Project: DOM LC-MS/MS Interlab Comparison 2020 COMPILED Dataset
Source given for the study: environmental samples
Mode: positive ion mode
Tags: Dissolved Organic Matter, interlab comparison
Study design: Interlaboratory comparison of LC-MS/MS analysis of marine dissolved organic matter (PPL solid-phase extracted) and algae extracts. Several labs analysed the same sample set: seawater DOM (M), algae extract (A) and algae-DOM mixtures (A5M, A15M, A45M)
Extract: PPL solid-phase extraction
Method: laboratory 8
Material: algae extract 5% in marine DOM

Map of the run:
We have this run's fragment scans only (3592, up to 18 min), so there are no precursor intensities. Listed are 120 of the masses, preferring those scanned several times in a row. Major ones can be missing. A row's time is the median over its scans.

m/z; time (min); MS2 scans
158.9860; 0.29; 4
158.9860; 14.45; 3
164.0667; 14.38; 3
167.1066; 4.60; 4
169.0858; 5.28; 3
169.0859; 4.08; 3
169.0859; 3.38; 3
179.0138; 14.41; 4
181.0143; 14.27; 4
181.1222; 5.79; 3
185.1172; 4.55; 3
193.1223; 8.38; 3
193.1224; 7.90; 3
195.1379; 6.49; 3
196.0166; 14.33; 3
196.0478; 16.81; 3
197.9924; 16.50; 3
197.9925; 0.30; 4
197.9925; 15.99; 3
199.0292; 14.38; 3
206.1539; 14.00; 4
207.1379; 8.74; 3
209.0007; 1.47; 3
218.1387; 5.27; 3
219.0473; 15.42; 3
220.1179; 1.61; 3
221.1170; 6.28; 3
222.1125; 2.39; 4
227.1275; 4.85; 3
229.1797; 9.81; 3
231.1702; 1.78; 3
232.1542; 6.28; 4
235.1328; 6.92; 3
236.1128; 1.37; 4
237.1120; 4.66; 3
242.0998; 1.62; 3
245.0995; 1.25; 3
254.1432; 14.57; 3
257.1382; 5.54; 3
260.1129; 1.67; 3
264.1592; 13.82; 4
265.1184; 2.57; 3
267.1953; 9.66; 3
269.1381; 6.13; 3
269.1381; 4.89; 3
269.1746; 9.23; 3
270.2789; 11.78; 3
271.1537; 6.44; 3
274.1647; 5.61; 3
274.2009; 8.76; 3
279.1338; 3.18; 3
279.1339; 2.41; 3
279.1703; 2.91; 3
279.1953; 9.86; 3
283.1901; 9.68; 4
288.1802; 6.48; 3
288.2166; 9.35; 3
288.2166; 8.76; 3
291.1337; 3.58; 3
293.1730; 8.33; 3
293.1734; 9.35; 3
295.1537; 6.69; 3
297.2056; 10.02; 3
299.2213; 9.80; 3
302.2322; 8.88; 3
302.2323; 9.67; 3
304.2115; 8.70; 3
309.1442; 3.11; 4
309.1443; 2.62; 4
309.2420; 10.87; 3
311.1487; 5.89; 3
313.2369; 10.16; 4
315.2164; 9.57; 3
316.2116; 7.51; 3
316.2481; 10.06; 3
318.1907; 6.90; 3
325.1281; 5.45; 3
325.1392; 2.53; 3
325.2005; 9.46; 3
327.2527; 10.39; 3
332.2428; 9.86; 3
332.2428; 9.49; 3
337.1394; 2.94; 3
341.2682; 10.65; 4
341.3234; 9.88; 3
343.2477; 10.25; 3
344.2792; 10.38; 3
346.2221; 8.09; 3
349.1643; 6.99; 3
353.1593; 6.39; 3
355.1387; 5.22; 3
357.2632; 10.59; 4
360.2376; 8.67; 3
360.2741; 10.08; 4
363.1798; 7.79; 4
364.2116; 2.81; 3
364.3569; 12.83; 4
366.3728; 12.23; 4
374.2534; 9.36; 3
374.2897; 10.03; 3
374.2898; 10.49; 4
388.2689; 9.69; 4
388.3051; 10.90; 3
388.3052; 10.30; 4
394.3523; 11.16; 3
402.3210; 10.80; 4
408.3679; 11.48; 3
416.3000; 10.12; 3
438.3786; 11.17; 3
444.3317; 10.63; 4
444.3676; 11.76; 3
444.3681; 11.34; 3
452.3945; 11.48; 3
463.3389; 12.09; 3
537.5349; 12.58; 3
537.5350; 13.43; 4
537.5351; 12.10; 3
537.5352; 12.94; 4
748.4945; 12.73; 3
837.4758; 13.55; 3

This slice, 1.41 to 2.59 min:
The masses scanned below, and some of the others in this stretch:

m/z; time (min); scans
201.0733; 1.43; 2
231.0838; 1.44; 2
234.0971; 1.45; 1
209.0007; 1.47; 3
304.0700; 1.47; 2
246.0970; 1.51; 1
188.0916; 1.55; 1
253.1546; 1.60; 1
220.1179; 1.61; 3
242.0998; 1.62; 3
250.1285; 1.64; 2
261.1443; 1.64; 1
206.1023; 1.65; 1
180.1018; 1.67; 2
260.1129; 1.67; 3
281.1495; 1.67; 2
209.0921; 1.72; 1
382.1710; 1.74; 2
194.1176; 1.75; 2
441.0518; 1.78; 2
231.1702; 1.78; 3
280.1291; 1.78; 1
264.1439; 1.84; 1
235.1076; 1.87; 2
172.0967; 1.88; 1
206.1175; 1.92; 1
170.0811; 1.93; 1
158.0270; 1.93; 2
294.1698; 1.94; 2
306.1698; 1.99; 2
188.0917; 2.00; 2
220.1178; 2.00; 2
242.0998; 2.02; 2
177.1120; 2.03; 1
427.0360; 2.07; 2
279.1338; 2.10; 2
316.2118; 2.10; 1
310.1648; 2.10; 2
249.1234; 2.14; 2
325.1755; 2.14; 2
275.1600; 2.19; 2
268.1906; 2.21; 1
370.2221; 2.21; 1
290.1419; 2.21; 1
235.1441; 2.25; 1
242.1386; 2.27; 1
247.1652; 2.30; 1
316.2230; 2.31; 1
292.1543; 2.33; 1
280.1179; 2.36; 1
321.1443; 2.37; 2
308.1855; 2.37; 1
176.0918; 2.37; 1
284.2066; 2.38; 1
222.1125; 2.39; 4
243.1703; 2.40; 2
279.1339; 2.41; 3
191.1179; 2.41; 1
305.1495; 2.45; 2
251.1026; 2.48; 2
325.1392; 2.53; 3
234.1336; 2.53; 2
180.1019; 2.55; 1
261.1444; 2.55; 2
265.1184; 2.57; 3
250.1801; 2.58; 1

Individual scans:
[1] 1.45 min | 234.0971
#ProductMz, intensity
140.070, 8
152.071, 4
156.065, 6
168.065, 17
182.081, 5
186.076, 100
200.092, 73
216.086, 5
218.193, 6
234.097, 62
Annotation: Likely formula C9H15NO6 ([M+H]+, ion C9H16NO6+). Estimated probability 0.75.
Fragment ions: 140.070: C7H10NO2+ (C2H6O4 lost) | 152.071: C8H10NO2+ | 156.065: C7H10NO3+ (C2H6O3 lost) | 168.065: C8H10NO3+ | 186.076: C8H12NO4+ (CH4O2 lost) | 216.086: C9H14NO5+ (H2O lost) | 234.097: C9H16NO6+ precursor

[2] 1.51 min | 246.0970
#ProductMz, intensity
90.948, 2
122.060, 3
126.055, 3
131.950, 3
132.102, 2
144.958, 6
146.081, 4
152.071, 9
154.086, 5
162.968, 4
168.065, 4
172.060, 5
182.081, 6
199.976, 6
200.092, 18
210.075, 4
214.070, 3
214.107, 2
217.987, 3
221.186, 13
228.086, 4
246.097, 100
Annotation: Composition C10H16NO6+; not identified further. Estimated probability 0.99. Class: Carboxylic acids and derivatives.
Fragment ions: 122.060: C7H8NO+ | 126.055: C6H8NO2+ | 132.102: C6H14NO2+ | 146.081: C6H12NO3+ | 152.071: C8H10NO2+ (C2H6O4 lost) | 154.086: C8H12NO2+ (C2H4O4 lost) | 168.065: C8H10NO3+ (C2H6O3 lost) | 172.060: C7H10NO4+ (C3H6O2 lost) | 182.081: C9H12NO3+ (CH2O2 + H2O lost) | 200.092: C9H14NO4+ (CH2O2 lost) | 246.097: C10H16NO6+ precursor

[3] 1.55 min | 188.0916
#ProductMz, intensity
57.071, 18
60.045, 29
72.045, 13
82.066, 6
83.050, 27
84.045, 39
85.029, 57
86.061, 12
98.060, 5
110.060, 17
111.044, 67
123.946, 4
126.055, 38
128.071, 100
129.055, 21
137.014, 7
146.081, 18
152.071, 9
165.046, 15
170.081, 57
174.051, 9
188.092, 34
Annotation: Composition C8H14NO4+; not identified further. Possibly formed in the source. Estimated probability 1.00.
Fragment ions: 57.071: C4H9+ | 60.045: C2H6NO+ | 72.045: C3H6NO+ | 82.066: C5H8N+ | 83.050: C5H7O+ | 84.045: C4H6NO+ | 85.029: C4H5O2+ | 86.061: C4H8NO+ | 98.060: C5H8NO+ (C3H6O3 lost) | 110.060: C6H8NO+ (C2H6O3 lost) | 111.044: C6H7O2+ (C2H7NO2 lost) | 126.055: C6H8NO2+ (C2H6O2 lost) | 128.071: C6H10NO2+ (C2H4O2 lost) | 129.055: C6H9O3+ (C2H5NO lost) | 146.081: C6H12NO3+ (C2H2O lost) | 152.071: C8H10NO2+ (2 H2O lost) | 170.081: C8H12NO3+ (H2O lost) | 188.092: C8H14NO4+ precursor

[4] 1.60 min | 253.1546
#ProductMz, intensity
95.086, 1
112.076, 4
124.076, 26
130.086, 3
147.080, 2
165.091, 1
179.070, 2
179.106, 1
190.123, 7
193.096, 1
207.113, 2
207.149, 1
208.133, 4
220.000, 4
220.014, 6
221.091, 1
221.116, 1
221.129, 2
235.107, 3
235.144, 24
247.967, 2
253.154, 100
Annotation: Composition C13H21N2O3+; not identified further. Estimated probability 0.94.
Fragment ions: 95.086: C7H11+ | 112.076: C6H10NO+ | 124.076: C7H10NO+ | 130.086: C6H12NO2+ | 147.080: C10H11O+ | 165.091: C10H13O2+ (C3H8N2O lost) | 179.070: C10H11O3+ (C3H10N2 lost) | 190.123: C12H16NO+ (CH5NO2 lost) | 207.113: C11H15N2O2+ (C2H6O lost) | 207.149: C12H19N2O+ (CH2O2 lost) | 208.133: C12H18NO2+ (CH3NO lost) | 221.129: C12H17N2O2+ (CH4O lost) | 235.144: C13H19N2O2+ (H2O lost) | 253.154: C13H21N2O3+ precursor

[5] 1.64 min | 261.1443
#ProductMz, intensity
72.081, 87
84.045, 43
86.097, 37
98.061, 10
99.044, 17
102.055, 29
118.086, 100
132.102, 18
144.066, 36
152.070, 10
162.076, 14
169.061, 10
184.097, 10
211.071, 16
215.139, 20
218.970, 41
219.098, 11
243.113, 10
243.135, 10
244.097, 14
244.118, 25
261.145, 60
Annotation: Likely formula C11H20N2O5 ([M+H]+, ion C11H21N2O5+). Estimated probability 0.98. Class: Carboxylic acids and derivatives.
Fragment ions: 72.081: C4H10N+ | 84.045: C4H6NO+ | 86.097: C5H12N+ | 98.061: C5H8NO+ | 99.044: C5H7O2+ | 102.055: C4H8NO2+ | 118.086: C5H12NO2+ | 132.102: C6H14NO2+ | 144.066: C6H10NO3+ | 152.070: C8H10NO2+ | 162.076: C6H12NO4+ (C5H9NO lost) | 184.097: C9H14NO3+ (C2H7NO2 lost) | 215.139: C10H19N2O3+ (CH2O2 lost) | 219.098: C8H15N2O5+ (C3H6 lost) | 243.135: C11H19N2O4+ (H2O lost) | 244.118: C11H18NO5+ (NH3 lost) | 261.145: C11H21N2O5+ precursor

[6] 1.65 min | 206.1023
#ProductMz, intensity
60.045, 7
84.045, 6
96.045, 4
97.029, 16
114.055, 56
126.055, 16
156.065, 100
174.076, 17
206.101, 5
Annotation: Likely formula C8H15NO5 ([M+H]+, ion C8H16NO5+). Estimated probability 0.98. Class: Organooxygen compounds.
Possible structures for C8H15NO5 [M+H]+ (probability): 18% COC1OC(CO)C(O)C1NC(C)=O | 8% N-(4,5-dihydroxy-6-methoxyoxan-3-yl)acetamide, COC1OCC(NC(C)=O)C(O)C1O | 74% none of these
Fragment ions: 60.045: C2H6NO+ | 84.045: C4H6NO+ | 96.045: C5H6NO+ | 97.029: C5H5O2+ | 114.055: C5H8NO2+ (C3H8O3 lost) | 126.055: C6H8NO2+ | 156.065: C7H10NO3+ | 174.076: C7H12NO4+ (CH4O lost) | 206.101: C8H16NO5+ precursor

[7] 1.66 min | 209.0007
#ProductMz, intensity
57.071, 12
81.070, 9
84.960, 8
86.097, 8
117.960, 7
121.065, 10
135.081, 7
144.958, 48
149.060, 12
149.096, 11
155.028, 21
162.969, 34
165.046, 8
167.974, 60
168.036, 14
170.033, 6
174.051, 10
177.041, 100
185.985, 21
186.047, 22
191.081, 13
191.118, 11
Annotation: No confident match or formula.

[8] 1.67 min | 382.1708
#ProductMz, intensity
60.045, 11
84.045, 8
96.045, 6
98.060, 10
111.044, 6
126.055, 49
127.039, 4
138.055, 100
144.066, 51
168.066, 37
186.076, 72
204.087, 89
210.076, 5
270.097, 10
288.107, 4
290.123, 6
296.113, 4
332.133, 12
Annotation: Likely formula C15H27NO10 ([M+H]+, ion C15H28NO10+). Estimated probability 0.99. Class: Organooxygen compounds.
Fragment ions: 60.045: C2H6NO+ | 84.045: C4H6NO+ | 96.045: C5H6NO+ | 98.060: C5H8NO+ | 111.044: C6H7O2+ | 126.055: C6H8NO2+ | 127.039: C6H7O3+ | 138.055: C7H8NO2+ | 144.066: C6H10NO3+ | 168.066: C8H10NO3+ | 186.076: C8H12NO4+ | 204.087: C8H14NO5+ | 210.076: C10H12NO4+ | 270.097: C12H16NO6+ | 290.123: C12H20NO7+ (C3H8O3 lost) | 296.113: C14H18NO6+

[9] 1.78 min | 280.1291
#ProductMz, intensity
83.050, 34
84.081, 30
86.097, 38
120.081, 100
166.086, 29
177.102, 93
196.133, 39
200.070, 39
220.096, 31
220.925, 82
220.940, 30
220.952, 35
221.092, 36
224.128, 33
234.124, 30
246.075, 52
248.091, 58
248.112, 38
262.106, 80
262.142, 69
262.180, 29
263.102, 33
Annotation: Likely formula C13H17N3O4 ([M+H]+, ion C13H18N3O4+).

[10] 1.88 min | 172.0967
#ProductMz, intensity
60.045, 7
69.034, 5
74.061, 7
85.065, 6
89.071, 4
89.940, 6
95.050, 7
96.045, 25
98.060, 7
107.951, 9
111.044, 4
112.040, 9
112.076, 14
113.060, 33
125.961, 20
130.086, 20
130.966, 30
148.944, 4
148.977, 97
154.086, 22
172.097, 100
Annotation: Ion formula probably C8H14NO3+.

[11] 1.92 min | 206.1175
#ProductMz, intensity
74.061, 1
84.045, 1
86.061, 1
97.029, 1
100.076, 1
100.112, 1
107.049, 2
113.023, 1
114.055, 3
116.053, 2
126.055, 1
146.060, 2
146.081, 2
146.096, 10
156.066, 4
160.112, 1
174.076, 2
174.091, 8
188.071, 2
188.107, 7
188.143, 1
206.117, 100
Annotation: Composition C12H16NO2+; not identified further. Estimated probability 0.99.
Fragment ions: 74.061: C3H8NO+ | 84.045: C4H6NO+ | 86.061: C4H8NO+ | 97.029: C5H5O2+ | 100.076: C5H10NO+ | 107.049: C7H7O+ (C5H9NO lost) | 114.055: C5H8NO2+ (C7H8 lost) | 126.055: C6H8NO2+ (C6H8 lost) | 146.060: C9H8NO+ (C3H8O lost) | 146.096: C10H12N+ (C2H4O2 lost) | 160.112: C11H14N+ (CH2O2 lost) | 174.091: C11H12NO+ (CH4O lost) | 188.107: C12H14NO+ (H2O lost) | 206.117: C12H16NO2+ precursor

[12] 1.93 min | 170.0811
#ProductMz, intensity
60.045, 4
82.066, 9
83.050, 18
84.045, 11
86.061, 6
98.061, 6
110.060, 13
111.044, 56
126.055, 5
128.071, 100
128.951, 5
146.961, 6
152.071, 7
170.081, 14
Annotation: Level 3: related to the [M+H]+ ion of 2-Acetamidophenol, CC(=O)Nc1ccccc1O, with +H2O (+18.0106 Da). That gives C8H12NO3+. Likely change: water added: a hydrated form, or a less dehydrated ion of the same compound. The scaffold is a hypothesis.
Fragment ions: 82.066: C5H8N+ (C3H4O3 lost) | 83.050: C5H7O+ (C3H5NO2 lost) | 98.061: C5H8NO+ (C3H4O2 lost) | 110.060: C6H8NO+ (C2H4O2 lost) | 111.044: C6H7O2+ (C2H5NO lost) | 128.071: C6H10NO2+ (C2H2O lost) | 152.071: C8H10NO2+ (H2O lost) | 170.081: C8H12NO3+ precursor

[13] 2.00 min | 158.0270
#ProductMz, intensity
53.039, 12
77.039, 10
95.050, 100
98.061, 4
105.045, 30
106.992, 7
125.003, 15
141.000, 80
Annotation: Level 2: Benzenesulfonamide | C6H7NO2S | [M+H]+ | N=S(=O)(O)c1ccccc1 Isomers are not excluded.
Fragment ions: 53.039: C4H5+ | 77.039: C6H5+ phenyl | 95.050: C6H7O+ (HNOS lost) | 141.000: C6H5O2S+ (NH3 lost)

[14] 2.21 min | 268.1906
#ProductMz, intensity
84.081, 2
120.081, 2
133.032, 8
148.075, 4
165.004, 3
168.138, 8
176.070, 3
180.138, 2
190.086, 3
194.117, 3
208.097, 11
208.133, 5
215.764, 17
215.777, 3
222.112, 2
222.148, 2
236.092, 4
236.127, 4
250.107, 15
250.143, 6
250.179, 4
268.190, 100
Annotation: Likely formula C15H25NO3 ([M+H]+, ion C15H26NO3+).

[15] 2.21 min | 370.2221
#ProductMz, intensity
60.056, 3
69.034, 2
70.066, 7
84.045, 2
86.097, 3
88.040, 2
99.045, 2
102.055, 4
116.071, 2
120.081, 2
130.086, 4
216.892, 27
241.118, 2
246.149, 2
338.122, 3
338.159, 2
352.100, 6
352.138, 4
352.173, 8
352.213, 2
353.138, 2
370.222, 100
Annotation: By mass alone: 130.086 C6H12NO2+, 120.081 C8H10N+, 116.071 C5H10NO2+, 102.055 C4H8NO2+, 99.045 C5H7O2+, 88.040 C3H6NO2+, 86.097 C5H12N+.

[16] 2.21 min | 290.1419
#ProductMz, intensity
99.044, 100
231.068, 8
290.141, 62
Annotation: Tentative formulas, best first: C13H24NO4S+ 0.87. Top candidate: [M+H]+ of C13H23NO4S. Assuming C13H24NO4S+: fragment formulas: 231.068 C10H15O4S+, 99.044 C5H7O2+.

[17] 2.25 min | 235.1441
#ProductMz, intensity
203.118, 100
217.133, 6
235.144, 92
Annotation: Composition C13H19N2O2+; not identified further. Estimated probability 1.00.
Fragment ions: 203.118: C12H15N2O+ (CH4O lost) | 217.133: C13H17N2O+ (H2O lost) | 235.144: C13H19N2O2+ precursor

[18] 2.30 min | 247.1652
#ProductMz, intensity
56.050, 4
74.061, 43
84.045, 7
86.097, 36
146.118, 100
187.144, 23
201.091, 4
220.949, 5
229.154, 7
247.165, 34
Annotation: Likely formula C11H22N2O4 ([M+H]+, ion C11H23N2O4+). Estimated probability 0.98. Class: Carboxylic acids and derivatives.
Possible structures for C11H22N2O4 [M+H]+ (probability): 10% COC(=O)C(CC(C)C)NC(=O)C(N)C(C)O (in silico) | 3% CCC(C)C(NC(=O)C(N)C(C)O)C(=O)OC (in silico) | 87% none of these
Fragment ions: 56.050: C3H6N+ | 74.061: C3H8NO+ | 84.045: C4H6NO+ | 86.097: C5H12N+ | 146.118: C7H16NO2+ | 187.144: C9H19N2O2+ (C2H4O2 lost) | 229.154: C11H21N2O3+ (H2O lost) | 247.165: C11H23N2O4+ precursor

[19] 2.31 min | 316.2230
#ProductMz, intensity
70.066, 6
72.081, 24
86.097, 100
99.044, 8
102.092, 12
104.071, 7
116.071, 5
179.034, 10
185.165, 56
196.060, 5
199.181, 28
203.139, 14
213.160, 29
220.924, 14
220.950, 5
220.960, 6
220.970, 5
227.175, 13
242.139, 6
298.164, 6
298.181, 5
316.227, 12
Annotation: Likely formula C15H29N3O4 ([M+H]+, ion C15H30N3O4+). Estimated probability 0.93.
Fragment ions: 70.066: C4H8N+ | 72.081: C4H10N+ | 86.097: C5H12N+ | 99.044: C5H7O2+ | 102.092: C5H12NO+ | 104.071: C4H10NO2+ | 116.071: C5H10NO2+ | 185.165: C10H21N2O+ | 199.181: C11H23N2O+ | 203.139: C9H19N2O3+ | 213.160: C11H21N2O2+ | 227.175: C12H23N2O2+ (C3H7NO2 lost) | 242.139: C12H20NO4+ (C3H10N2 lost) | 316.227: C15H30N3O4+ precursor

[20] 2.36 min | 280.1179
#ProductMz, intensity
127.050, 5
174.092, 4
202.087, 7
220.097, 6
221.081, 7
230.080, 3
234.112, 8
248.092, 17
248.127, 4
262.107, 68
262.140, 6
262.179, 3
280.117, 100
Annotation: Neutral losses: H2O to 262.107, CH4O to 248.092, CH2O2 to 234.112. Tentative formulas, best first: C14H18NO5+ 0.97. Top candidate: [M+H]+ of C14H17NO5. Assuming C14H18NO5+: fragments: 262.107 C14H16NO4+, 248.092 C13H14NO4+, 234.112 C13H16NO3+, 221.081 C12H13O4+, 220.097 C12H14NO3+, 202.087 C12H12NO2+, 174.092 C11H12NO+.

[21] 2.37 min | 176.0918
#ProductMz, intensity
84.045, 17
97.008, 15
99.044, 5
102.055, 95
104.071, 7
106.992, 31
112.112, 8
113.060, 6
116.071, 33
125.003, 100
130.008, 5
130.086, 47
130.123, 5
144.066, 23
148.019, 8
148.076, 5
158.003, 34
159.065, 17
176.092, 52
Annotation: Likely formula C7H13NO4 ([M+H]+, ion C7H14NO4+). Estimated probability 0.89. Class: Carboxylic acids and derivatives.
Possible structures for C7H13NO4 [M+H]+ (probability): 24% dimethyl 2-aminopentanedioate, COC(=O)CCC(N)C(=O)OC | 4% Poly(gamma-ethyl L-glutamate), CCOC(=O)CCC(N)C(=O)O | 72% none of these
Fragment ions: 84.045: C4H6NO+ (C3H8O3 lost) | 99.044: C5H7O2+ (C2H7NO2 lost) | 102.055: C4H8NO2+ (C3H6O2 lost) | 104.071: C4H10NO2+ (C3H4O2 lost) | 113.060: C6H9O2+ (CH5NO2 lost) | 116.071: C5H10NO2+ (C2H4O2 lost) | 130.086: C6H12NO2+ (CH2O2 lost) | 144.066: C6H10NO3+ (CH4O lost) | 159.065: C7H11O4+ (NH3 lost) | 176.092: C7H14NO4+ precursor

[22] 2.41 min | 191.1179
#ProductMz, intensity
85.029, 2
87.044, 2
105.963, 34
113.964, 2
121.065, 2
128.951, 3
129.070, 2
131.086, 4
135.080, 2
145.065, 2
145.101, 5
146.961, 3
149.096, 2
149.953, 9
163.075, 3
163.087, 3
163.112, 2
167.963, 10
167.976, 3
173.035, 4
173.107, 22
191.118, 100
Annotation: Ion formula probably C11H15N2O+. This ion alone may not settle the call.

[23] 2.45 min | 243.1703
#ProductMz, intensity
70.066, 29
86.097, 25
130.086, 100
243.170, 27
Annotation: Likely formula C12H22N2O3 ([M+H]+, ion C12H23N2O3+). Estimated probability 0.98. Class: Carboxylic acids and derivatives.
Fragment ions: 70.066: C4H8N+ | 86.097: C5H12N+ | 130.086: C6H12NO2+ | 243.170: C12H23N2O3+ precursor

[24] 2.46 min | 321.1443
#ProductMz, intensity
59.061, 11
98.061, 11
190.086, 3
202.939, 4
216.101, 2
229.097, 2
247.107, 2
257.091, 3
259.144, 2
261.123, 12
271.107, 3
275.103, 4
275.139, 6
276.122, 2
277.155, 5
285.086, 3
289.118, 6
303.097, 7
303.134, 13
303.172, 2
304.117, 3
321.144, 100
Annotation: Composition C16H21N2O5+; not identified further. Estimated probability 0.99.
Fragment ions: 59.061: C2H7N2+ | 98.061: C5H8NO+ | 190.086: C11H12NO2+ | 216.101: C13H14NO2+ | 229.097: C13H13N2O2+ (C3H8O3 lost) | 259.144: C15H19N2O2+ (CH2O3 lost) | 261.123: C14H17N2O3+ (C2H4O2 lost) | 275.103: C14H15N2O4+ (C2H6O lost) | 275.139: C15H19N2O3+ (CH2O2 lost) | 277.155: C15H21N2O3+ (CO2 lost) | 289.118: C15H17N2O4+ (CH4O lost) | 303.134: C16H19N2O4+ (H2O lost) | 321.144: C16H21N2O5+ precursor

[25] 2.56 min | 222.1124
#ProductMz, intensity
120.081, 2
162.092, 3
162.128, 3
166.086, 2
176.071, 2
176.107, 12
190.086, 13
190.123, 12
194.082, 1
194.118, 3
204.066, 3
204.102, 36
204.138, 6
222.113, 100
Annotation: Likely formula C12H15NO3 ([M+H]+, ion C12H16NO3+). Estimated probability 0.90.
Fragment ions: 120.081: C8H10N+ | 162.092: C10H12NO+ (C2H4O2 lost) | 166.086: C9H12NO2+ (C3H4O lost) | 176.071: C10H10NO2+ (C2H6O lost) | 176.107: C11H14NO+ (CH2O2 lost) | 190.086: C11H12NO2+ (CH4O lost) | 194.082: C10H12NO3+ (C2H4 lost) | 194.118: C11H16NO2+ (CO lost) | 204.102: C12H14NO2+ (H2O lost) | 222.113: C12H16NO3+ precursor

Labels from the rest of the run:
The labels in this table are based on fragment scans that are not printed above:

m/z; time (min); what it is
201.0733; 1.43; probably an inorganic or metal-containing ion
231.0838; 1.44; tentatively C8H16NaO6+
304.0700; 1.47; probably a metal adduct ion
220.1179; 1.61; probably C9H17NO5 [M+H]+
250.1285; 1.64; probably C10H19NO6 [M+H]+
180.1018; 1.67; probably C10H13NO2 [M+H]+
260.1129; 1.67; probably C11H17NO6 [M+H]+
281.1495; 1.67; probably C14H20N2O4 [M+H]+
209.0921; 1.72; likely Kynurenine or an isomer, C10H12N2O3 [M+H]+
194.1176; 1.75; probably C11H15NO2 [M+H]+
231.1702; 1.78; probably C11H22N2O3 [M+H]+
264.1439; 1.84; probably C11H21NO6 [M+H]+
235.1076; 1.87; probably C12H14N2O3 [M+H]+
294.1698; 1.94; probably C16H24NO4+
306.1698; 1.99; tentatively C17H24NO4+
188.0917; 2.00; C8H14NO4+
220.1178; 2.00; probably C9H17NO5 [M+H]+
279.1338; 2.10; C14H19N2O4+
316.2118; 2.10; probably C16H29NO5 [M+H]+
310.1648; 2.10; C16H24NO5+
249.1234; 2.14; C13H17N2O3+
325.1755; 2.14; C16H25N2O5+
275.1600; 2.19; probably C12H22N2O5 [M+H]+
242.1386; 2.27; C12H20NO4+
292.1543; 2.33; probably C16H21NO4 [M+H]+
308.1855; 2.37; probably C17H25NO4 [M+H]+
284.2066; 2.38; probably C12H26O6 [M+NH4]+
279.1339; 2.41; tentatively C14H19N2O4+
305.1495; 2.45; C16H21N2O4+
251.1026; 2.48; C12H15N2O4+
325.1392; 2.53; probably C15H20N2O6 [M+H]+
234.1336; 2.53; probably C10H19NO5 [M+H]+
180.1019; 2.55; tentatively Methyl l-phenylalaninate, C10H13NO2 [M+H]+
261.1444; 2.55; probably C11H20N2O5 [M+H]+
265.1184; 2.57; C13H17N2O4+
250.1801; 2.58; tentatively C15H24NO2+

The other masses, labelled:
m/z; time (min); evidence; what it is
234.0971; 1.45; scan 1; probably C9H15NO6 [M+H]+
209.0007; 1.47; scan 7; unknown
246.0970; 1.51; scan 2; C10H16NO6+
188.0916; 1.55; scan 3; C8H14NO4+
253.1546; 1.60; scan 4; C13H21N2O3+
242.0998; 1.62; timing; probably [M+Na]+ of the molecule that gives 220.1179 (C9H17NO5)
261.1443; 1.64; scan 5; probably C11H20N2O5 [M+H]+
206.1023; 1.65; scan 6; probably C8H15NO5 [M+H]+
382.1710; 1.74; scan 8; probably C15H27NO10 [M+H]+
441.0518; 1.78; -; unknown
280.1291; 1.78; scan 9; probably C13H17N3O4 [M+H]+
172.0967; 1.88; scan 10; tentatively C8H14NO3+
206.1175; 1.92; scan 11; C12H16NO2+
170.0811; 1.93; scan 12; C8H12NO3+
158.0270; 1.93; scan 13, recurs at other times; putatively Benzenesulfonamide, C6H7NO2S [M+H]+ (perhaps background, or a peak's tail)
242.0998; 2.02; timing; probably [M+Na]+ of the molecule that gives 220.1178 (C9H17NO5)
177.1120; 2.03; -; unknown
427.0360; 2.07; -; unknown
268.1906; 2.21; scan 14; probably C15H25NO3 [M+H]+
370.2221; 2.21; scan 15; unknown
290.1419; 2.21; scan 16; unknown
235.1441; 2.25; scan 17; C13H19N2O2+
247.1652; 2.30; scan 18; probably C11H22N2O4 [M+H]+
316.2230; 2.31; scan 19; probably C15H29N3O4 [M+H]+
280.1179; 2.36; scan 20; unknown
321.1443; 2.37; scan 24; C16H21N2O5+
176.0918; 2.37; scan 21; probably C7H13NO4 [M+H]+
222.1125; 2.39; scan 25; probably C12H15NO3 [M+H]+
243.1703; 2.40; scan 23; probably C12H22N2O3 [M+H]+
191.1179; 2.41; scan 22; tentatively C11H15N2O+

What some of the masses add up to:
- At 1.61 min, 2 masses probably come from one molecule, C9H17NO5: 220.1179 [M+H]+ and 242.0998 [M+Na]+.
- At 2.00 min, 2 masses probably come from one molecule, C9H17NO5: 220.1178 [M+H]+ and 242.0998 [M+Na]+.